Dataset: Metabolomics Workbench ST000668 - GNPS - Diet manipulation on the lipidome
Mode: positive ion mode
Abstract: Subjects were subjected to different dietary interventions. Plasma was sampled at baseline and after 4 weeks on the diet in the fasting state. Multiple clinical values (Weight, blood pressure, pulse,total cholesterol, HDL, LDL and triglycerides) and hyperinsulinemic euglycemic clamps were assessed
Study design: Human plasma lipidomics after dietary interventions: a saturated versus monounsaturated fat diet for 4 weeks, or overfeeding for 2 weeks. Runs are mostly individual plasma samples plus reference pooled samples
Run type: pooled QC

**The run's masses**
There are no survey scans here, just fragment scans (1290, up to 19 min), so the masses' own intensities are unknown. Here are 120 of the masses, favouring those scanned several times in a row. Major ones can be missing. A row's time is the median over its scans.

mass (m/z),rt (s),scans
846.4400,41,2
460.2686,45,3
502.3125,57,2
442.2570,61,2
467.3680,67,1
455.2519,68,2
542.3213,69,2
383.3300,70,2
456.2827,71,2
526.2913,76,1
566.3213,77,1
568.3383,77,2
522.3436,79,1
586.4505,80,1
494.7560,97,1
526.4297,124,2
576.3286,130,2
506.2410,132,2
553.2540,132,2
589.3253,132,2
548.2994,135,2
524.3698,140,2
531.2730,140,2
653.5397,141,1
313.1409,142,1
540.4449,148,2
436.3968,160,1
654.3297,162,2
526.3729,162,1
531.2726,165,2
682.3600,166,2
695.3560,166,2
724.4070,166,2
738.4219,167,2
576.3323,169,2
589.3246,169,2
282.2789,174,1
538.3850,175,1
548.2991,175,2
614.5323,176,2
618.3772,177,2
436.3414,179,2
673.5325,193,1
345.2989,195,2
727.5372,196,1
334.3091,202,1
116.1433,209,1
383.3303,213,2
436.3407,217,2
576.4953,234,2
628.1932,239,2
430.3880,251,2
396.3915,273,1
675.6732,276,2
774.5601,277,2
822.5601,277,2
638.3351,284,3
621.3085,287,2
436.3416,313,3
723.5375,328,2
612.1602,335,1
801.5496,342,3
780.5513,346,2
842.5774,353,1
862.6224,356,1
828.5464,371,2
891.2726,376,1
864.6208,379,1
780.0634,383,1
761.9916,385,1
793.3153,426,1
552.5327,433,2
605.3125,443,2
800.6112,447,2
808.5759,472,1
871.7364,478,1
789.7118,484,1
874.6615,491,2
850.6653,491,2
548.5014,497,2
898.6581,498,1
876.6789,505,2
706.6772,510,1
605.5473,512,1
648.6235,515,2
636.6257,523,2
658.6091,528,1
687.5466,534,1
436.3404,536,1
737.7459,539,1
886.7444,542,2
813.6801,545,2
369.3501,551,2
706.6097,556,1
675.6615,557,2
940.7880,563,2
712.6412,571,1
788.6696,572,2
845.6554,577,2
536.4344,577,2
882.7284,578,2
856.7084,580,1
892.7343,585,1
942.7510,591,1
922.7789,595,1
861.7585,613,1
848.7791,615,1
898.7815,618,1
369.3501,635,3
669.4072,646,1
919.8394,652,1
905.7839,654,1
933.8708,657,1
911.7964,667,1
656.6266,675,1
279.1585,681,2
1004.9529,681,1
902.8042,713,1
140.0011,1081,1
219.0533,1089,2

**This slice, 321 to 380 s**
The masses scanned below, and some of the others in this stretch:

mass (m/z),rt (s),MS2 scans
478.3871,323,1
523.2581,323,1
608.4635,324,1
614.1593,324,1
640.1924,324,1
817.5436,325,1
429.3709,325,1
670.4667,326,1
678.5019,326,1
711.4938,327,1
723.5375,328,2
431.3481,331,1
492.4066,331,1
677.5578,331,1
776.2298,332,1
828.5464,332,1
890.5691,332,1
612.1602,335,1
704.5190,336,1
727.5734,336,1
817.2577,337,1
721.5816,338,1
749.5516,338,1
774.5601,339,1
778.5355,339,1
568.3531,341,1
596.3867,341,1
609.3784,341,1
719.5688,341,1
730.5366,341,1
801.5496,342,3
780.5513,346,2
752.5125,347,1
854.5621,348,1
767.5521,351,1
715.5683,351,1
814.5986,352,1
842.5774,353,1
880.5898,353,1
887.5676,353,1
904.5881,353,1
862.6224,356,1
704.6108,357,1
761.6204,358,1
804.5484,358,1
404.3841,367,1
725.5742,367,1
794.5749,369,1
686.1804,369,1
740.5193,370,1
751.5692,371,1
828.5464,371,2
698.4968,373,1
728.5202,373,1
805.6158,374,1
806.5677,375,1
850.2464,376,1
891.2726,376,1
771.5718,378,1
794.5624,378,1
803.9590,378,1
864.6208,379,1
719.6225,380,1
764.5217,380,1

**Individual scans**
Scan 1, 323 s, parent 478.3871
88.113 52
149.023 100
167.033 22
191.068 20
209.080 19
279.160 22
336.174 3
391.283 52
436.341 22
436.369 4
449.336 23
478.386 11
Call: Ion formula probably C29H52NO4+.
Annotated peaks: 478.386 C29H52NO4+ (precursor); 436.341 C26H46NO4+ (C3H6 lost); 391.283 C24H39O4+ (C5H13N lost); 279.160 C16H23O4+ (C13H29N lost); 209.080 C11H13O4+; 191.068 C11H11O3+; 167.033 C8H7O4+; 149.023 C8H5O3+; 88.113 C5H14N+

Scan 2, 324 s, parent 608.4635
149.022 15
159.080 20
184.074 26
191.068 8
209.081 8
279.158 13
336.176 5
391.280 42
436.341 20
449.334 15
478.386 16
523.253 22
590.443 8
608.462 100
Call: lysophosphatidylcholine; LPC 24:0; C32H66NO7P; [M+H]+. Branching and the place of the chain on the backbone are not determined.
Annotated peaks: 608.462 C32H67NO7P+ (precursor); 279.158 C16H23O4+; 209.081 C11H13O4+; 159.080 C11H11O+; 149.022 C8H5O3+

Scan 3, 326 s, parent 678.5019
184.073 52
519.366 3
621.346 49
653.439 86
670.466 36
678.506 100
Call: Level 3: PC 28:0 | C36H72NO8P | [M+H]+.
Annotated peaks: 678.506 C36H73NO8P+ (precursor); 184.073 C5H15NO4P+

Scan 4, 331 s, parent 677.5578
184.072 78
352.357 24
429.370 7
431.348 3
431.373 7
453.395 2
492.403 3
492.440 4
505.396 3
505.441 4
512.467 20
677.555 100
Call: [M+H]+ of SM 32:0;O2, C37H77N2O6P (rule-based lipid annotation). Sum composition; the individual chains are not resolved.
Annotated peaks: 677.555 C37H78N2O6P+ (precursor); 505.441 C29H62O4P+ (C8H16N2O2 lost); 352.357 C23H46NO+; 184.072 C5H15NO4P+

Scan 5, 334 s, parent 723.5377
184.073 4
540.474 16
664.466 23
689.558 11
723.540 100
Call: Tentatively the lipid SM 34:2;O2 (C39H77N2O6P, [M+Na]+).
Annotated peaks: 723.540 C39H77N2NaO6P+ (precursor); 664.466 C36H68NNaO6P+ (C3H9N lost)

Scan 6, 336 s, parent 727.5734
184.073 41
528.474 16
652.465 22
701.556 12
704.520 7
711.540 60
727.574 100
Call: sphingomyelin; SM 36:3;O2; C41H79N2O6P; [M+H]+. Sum composition; the individual chains are not resolved.
Annotated peaks: 727.574 C41H80N2O6P+ (precursor); 711.540 C40H76N2O6P+ (CH4 lost); 701.556 C39H78N2O6P+ (C2H2 lost); 184.073 C5H15NO4P+

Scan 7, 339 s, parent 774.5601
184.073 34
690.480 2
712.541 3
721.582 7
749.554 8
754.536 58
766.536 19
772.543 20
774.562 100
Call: Ion formula probably C42H81NO9P+.

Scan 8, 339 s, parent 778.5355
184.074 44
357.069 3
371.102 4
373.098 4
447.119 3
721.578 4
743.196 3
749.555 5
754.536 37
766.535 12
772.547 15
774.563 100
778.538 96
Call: Composition C44H77NO8P+; not identified further.

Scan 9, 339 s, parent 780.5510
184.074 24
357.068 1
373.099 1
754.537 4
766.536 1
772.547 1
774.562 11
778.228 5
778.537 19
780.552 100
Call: [M+H]+ of PC 36:5, C44H78NO8P (rule-based lipid annotation).
Annotated peaks: 780.552 C44H79NO8P+ (precursor); 766.536 C43H77NO8P+ (CH2 lost); 754.537 C42H77NO8P+ (C2H2 lost); 184.074 C5H15NO4P+

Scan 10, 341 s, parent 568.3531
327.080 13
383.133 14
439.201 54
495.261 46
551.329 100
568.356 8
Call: Likely formula C34H47O4P ([M+NH4]+, ion C34H51NO4P+).
Chance of each structure for C34H47O4P [M+NH4]+: bis(2,4-ditert-butylphenyl) phenyl phosphate, CC(C)(C)c1ccc(OP(=O)(Oc2ccccc2)Oc2ccc(C(C)(C)C)cc2C(C)(C)C)c(C(C)(C)C)c1, p=0.22; CC(C)(C)c1ccc(OP(=O)(Oc2ccc(C(C)(C)C)cc2)Oc2ccc(C(C)(C)C)cc2C(C)(C)C)cc1 (in silico), p=0.12; not listed, p=0.66
Annotated peaks: 568.356 C34H51NO4P+ (precursor); 551.329 C34H48O4P+ (NH3 lost); 495.261 C30H40O4P+ (C4H11N lost); 439.201 C26H32O4P+ (C8H19N lost); 327.080 C18H16O4P+

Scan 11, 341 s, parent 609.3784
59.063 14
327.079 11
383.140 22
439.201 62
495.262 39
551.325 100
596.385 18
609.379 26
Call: Ion formula probably C36H54N2O4P+. Another ion of the same compound would help confirm this.
Annotated peaks: 609.379 C36H54N2O4P+ (precursor); 551.325 C34H48O4P+ (C2H6N2 lost); 495.262 C30H40O4P+ (C6H14N2 lost); 439.201 C26H32O4P+ (C10H22N2 lost); 383.140 C22H24O4P+

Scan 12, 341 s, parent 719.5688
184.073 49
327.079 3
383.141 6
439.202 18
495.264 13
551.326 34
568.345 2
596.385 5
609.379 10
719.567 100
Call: Ion formula probably C39H80N2O7P+. This scan alone may not settle the call.

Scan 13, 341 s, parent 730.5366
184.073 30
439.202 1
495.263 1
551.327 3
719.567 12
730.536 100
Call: [M+H]+ of PC 32:2, C40H76NO8P (rule-based lipid annotation).
Annotated peaks: 730.536 C40H77NO8P+ (precursor); 184.073 C5H15NO4P+

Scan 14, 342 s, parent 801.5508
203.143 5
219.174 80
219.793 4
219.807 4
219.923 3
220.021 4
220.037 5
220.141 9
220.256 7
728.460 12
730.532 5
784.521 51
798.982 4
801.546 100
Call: Tentatively Irganox 3114, CC(C)(C)c1cc(Cn2c(=O)n(Cc3cc(C(C)(C)C)c(O)c(C(C)(C)C)c3)c(=O)n(Cc3cc(C(C)(C)C)c(O)c(C(C)(C)C)c3)c2=O)cc(C(C)(C)C)c1O (C48H69N3O6, [M+NH4]+).
Chance of each structure for C48H69N3O6 [M+NH4]+: Irganox 3114, CC(C)(C)c1cc(Cn2c(=O)n(Cc3cc(C(C)(C)C)c(O)c(C(C)(C)C)c3)c(=O)n(Cc3cc(C(C)(C)C)c(O)c(C(C)(C)C)c3)c2=O)cc(C(C)(C)C)c1O, p=0.66; not listed, p=0.34
Annotated peaks: 801.546 C48H73N4O6+ (precursor); 784.521 C48H70N3O6+ (NH3 lost); 728.460 C44H62N3O6+ (C4H11N lost); 219.174 C15H23O+; 203.143 C14H19O+

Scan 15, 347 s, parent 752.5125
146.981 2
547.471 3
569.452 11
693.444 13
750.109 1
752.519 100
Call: Likely formula C40H76NO8P ([M+Na]+, ion C40H76NNaO8P+). Likely class: Glycerophospholipids.
Annotated peaks: 752.519 C40H76NNaO8P+ (precursor); 693.444 C37H67NaO8P+ (C3H9N lost); 146.981 C2H5NaO4P+

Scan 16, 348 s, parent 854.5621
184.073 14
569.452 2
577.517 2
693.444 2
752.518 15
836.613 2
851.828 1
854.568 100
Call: Fragments are those of a phosphatidylcholine. Mass fits PC 42:10, C50H80NO8P, as [M+H]+. Sum composition; the individual chains are not resolved.
Annotated peaks: 854.568 C50H81NO8P+ (precursor); 693.444 C39H66O8P+ (C11H15N lost); 577.517 C37H69O4+; 184.073 C5H15NO4P+

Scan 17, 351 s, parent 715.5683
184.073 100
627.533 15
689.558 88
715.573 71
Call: Level 3: SM 35:2;O2 | C40H79N2O6P | [M+H]+. Only the total of carbons and double bonds is known.
Annotated peaks: 715.573 C40H80N2O6P+ (precursor); 689.558 C38H78N2O6P+ (C2H2 lost); 184.073 C5H15NO4P+

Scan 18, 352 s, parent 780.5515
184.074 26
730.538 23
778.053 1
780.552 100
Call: Likely formula C44H78NO8P ([M+H]+, ion C44H79NO8P+).
Annotated peaks: 780.552 C44H79NO8P+ (precursor); 730.538 C40H77NO8P+ (C4H2 lost); 184.074 C5H15NO4P+

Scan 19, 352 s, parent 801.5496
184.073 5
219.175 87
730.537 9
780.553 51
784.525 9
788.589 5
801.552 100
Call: Ion formula probably C48H73N4O6+. This scan alone may not settle the call.
Annotated peaks: 801.552 C48H73N4O6+ (precursor); 784.525 C48H70N3O6+ (NH3 lost); 730.537 C47H72NO5+ (CHN3O lost); 219.175 C15H23O+

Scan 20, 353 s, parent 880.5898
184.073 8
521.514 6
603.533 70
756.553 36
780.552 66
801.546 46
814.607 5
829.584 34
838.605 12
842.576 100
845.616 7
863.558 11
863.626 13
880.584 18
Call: Ion formula probably C45H87NO13P+.
Annotated peaks: 880.584 C45H87NO13P+ (precursor); 863.558 C45H84O13P+ (NH3 lost); 842.576 C42H85NO13P+ (C3H2 lost); 801.546 C40H82O13P+ (C5H5N lost); 780.552 C44H79NO8P+; 756.553 C42H79NO8P+ (C3H8O5 lost); 603.533 C39H71O4+; 184.073 C5H15NO4P+

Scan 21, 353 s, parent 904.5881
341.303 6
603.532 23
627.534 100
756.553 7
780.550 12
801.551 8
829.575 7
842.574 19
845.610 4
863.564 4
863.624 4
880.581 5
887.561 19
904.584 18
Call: Lipid: PI 38:4 (C47H83O13P, [M+NH4]+). Only the total of carbons and double bonds is known.
Annotated peaks: 904.584 C47H87NO13P+ (precursor); 887.561 C47H84O13P+ (NH3 lost); 756.553 C42H79NO8P+ (C5H8O5 lost); 627.534 C41H71O4+; 603.532 C39H71O4+; 341.303 C21H41O3+

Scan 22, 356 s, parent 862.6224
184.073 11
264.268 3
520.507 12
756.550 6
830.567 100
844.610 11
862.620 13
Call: Composition C46H88NO13+; not identified further. Some main peaks are unassigned, so the spectrum may be mixed.

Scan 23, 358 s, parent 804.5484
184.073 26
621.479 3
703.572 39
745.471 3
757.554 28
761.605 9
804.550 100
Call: [M+H]+ of PC 38:7, C46H78NO8P (rule-based lipid annotation). Only the total of carbons and double bonds is known.
Annotated peaks: 804.550 C46H79NO8P+ (precursor); 184.073 C5H15NO4P+

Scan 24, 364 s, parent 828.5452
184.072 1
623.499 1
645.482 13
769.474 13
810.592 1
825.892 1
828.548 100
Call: Likely formula C46H80NO8P ([M+Na]+, ion C46H80NNaO8P+).
Annotated peaks: 828.548 C46H80NNaO8P+ (precursor); 769.474 C43H71NaO8P+ (C3H9N lost)

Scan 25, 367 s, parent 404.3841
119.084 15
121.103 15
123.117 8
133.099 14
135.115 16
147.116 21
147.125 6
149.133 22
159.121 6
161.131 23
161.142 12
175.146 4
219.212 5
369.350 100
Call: Losses from the precursor: H2O + NH3 to 369.350. By mass alone: 149.133 C11H17+, 147.125 C5H15N4O+, 123.117 C9H15+. Ranked ion formulas (unconfirmed): C27H50NO+ 0.30. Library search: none.

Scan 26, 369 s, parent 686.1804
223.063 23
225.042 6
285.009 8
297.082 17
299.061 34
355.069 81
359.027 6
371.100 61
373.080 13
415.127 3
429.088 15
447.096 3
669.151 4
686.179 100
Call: Reads as siloxane background ion.

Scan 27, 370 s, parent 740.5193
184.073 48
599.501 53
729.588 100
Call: Composition C41H75NO8P+; not identified further. Likely class: Glycerophospholipids.
Annotated peaks: 599.501 C39H67O4+ (C2H8NO4P lost); 184.073 C5H15NO4P+

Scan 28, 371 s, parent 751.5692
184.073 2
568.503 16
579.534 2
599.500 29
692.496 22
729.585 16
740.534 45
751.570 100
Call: Composition C41H81N2NaO6P+; not identified further.

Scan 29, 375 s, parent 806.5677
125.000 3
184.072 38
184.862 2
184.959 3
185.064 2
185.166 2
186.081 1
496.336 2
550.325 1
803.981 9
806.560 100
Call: Comes out with scan 24, and together they fit one molecule, C46H80NO8P, as [M+Na]+ there and [M+H]+ here. [M+H]+ of PC 38:6, C46H80NO8P (rule-based lipid annotation). Sum composition; the individual chains are not resolved.
Annotated peaks: 806.560 C46H81NO8P+ (precursor); 496.336 C24H51NO7P+; 184.072 C5H15NO4P+; 125.000 C2H6O4P+

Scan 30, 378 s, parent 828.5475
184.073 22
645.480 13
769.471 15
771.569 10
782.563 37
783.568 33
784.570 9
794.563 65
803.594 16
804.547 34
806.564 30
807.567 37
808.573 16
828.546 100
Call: Elutes with scan 29, and the two masses fit one molecule, C46H80NO8P, as [M+H]+ there and [M+Na]+ here. That would make the ion C46H80NNaO8P+.

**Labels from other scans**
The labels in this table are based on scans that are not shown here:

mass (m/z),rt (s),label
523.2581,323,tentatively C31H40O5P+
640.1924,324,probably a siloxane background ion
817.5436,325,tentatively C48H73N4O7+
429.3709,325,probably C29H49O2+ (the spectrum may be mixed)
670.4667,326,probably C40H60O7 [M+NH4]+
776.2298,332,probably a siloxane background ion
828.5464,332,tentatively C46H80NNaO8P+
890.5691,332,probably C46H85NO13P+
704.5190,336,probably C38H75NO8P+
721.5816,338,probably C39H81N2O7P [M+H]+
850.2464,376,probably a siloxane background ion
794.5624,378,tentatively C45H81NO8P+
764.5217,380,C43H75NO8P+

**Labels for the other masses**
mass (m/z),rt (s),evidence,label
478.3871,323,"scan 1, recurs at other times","tentatively C29H52NO4+ (perhaps background, or a peak's tail)"
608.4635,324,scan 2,"LPC 24:0, C32H66NO7P [M+H]+"
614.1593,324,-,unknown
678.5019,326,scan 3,"PC 28:0, C36H72NO8P [M+H]+"
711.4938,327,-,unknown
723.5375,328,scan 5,"tentatively SM 34:2;O2, C39H77N2O6P [M+Na]+"
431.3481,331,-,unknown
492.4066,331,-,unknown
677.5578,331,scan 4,"SM 32:0;O2, C37H77N2O6P [M+H]+"
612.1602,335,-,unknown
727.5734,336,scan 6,"SM 36:3;O2, C41H79N2O6P [M+H]+"
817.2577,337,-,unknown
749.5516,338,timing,probably [M+Na]+ of the molecule that gives 727.5734 (SM 36:3;O2)
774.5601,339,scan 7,tentatively C42H81NO9P+
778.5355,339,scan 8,probably C44H77NO8P+
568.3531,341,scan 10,probably C34H47O4P [M+NH4]+
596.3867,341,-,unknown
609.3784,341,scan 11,tentatively C36H54N2O4P+
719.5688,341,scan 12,tentatively C39H80N2O7P+
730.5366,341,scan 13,"PC 32:2, C40H76NO8P [M+H]+"
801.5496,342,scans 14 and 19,"tentatively Irganox 3114, C48H69N3O6 [M+NH4]+, usually a lab contaminant"
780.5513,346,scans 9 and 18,"PC 36:5, C44H78NO8P [M+H]+"
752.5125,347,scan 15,probably C40H76NO8P [M+Na]+
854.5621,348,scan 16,"PC 42:10, C50H80NO8P [M+H]+"
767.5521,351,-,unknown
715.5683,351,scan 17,"SM 35:2;O2, C40H79N2O6P [M+H]+"
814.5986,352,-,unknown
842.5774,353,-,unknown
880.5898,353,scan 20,tentatively C45H87NO13P+
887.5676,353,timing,probably [M+H]+ of the molecule that gives 904.5881 (PI 38:4)
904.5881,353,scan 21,"PI 38:4, C47H83O13P [M+NH4]+"
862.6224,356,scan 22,probably C46H88NO13+ (the spectrum may be mixed)
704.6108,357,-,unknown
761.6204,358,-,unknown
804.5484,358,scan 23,"PC 38:7, C46H78NO8P [M+H]+"
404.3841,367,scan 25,unknown
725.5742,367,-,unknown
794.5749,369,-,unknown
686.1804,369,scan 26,probably a siloxane background ion
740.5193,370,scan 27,C41H75NO8P+
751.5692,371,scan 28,probably C41H81N2NaO6P+
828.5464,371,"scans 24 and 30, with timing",probably [M+Na]+ of the molecule that gives 806.5677 (PC 38:6)
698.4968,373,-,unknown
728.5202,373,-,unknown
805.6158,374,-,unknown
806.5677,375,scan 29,"PC 38:6, C46H80NO8P [M+H]+"
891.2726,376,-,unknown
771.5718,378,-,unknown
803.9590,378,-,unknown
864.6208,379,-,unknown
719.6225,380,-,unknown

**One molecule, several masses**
- At 336 s, 2 masses probably come from one molecule, SM 36:3;O2 (C41H79N2O6P): 727.5734 [M+H]+ and 749.5516 [M+Na]+.
- At 353 s, 2 masses probably come from one molecule, PI 38:4 (C47H83O13P): 904.5881 [M+NH4]+ and 887.5676 [M+H]+.
- At 375 s, 2 masses probably come from one molecule, PC 38:6 (C46H80NO8P): 806.5677 [M+H]+ and 828.5464 [M+Na]+.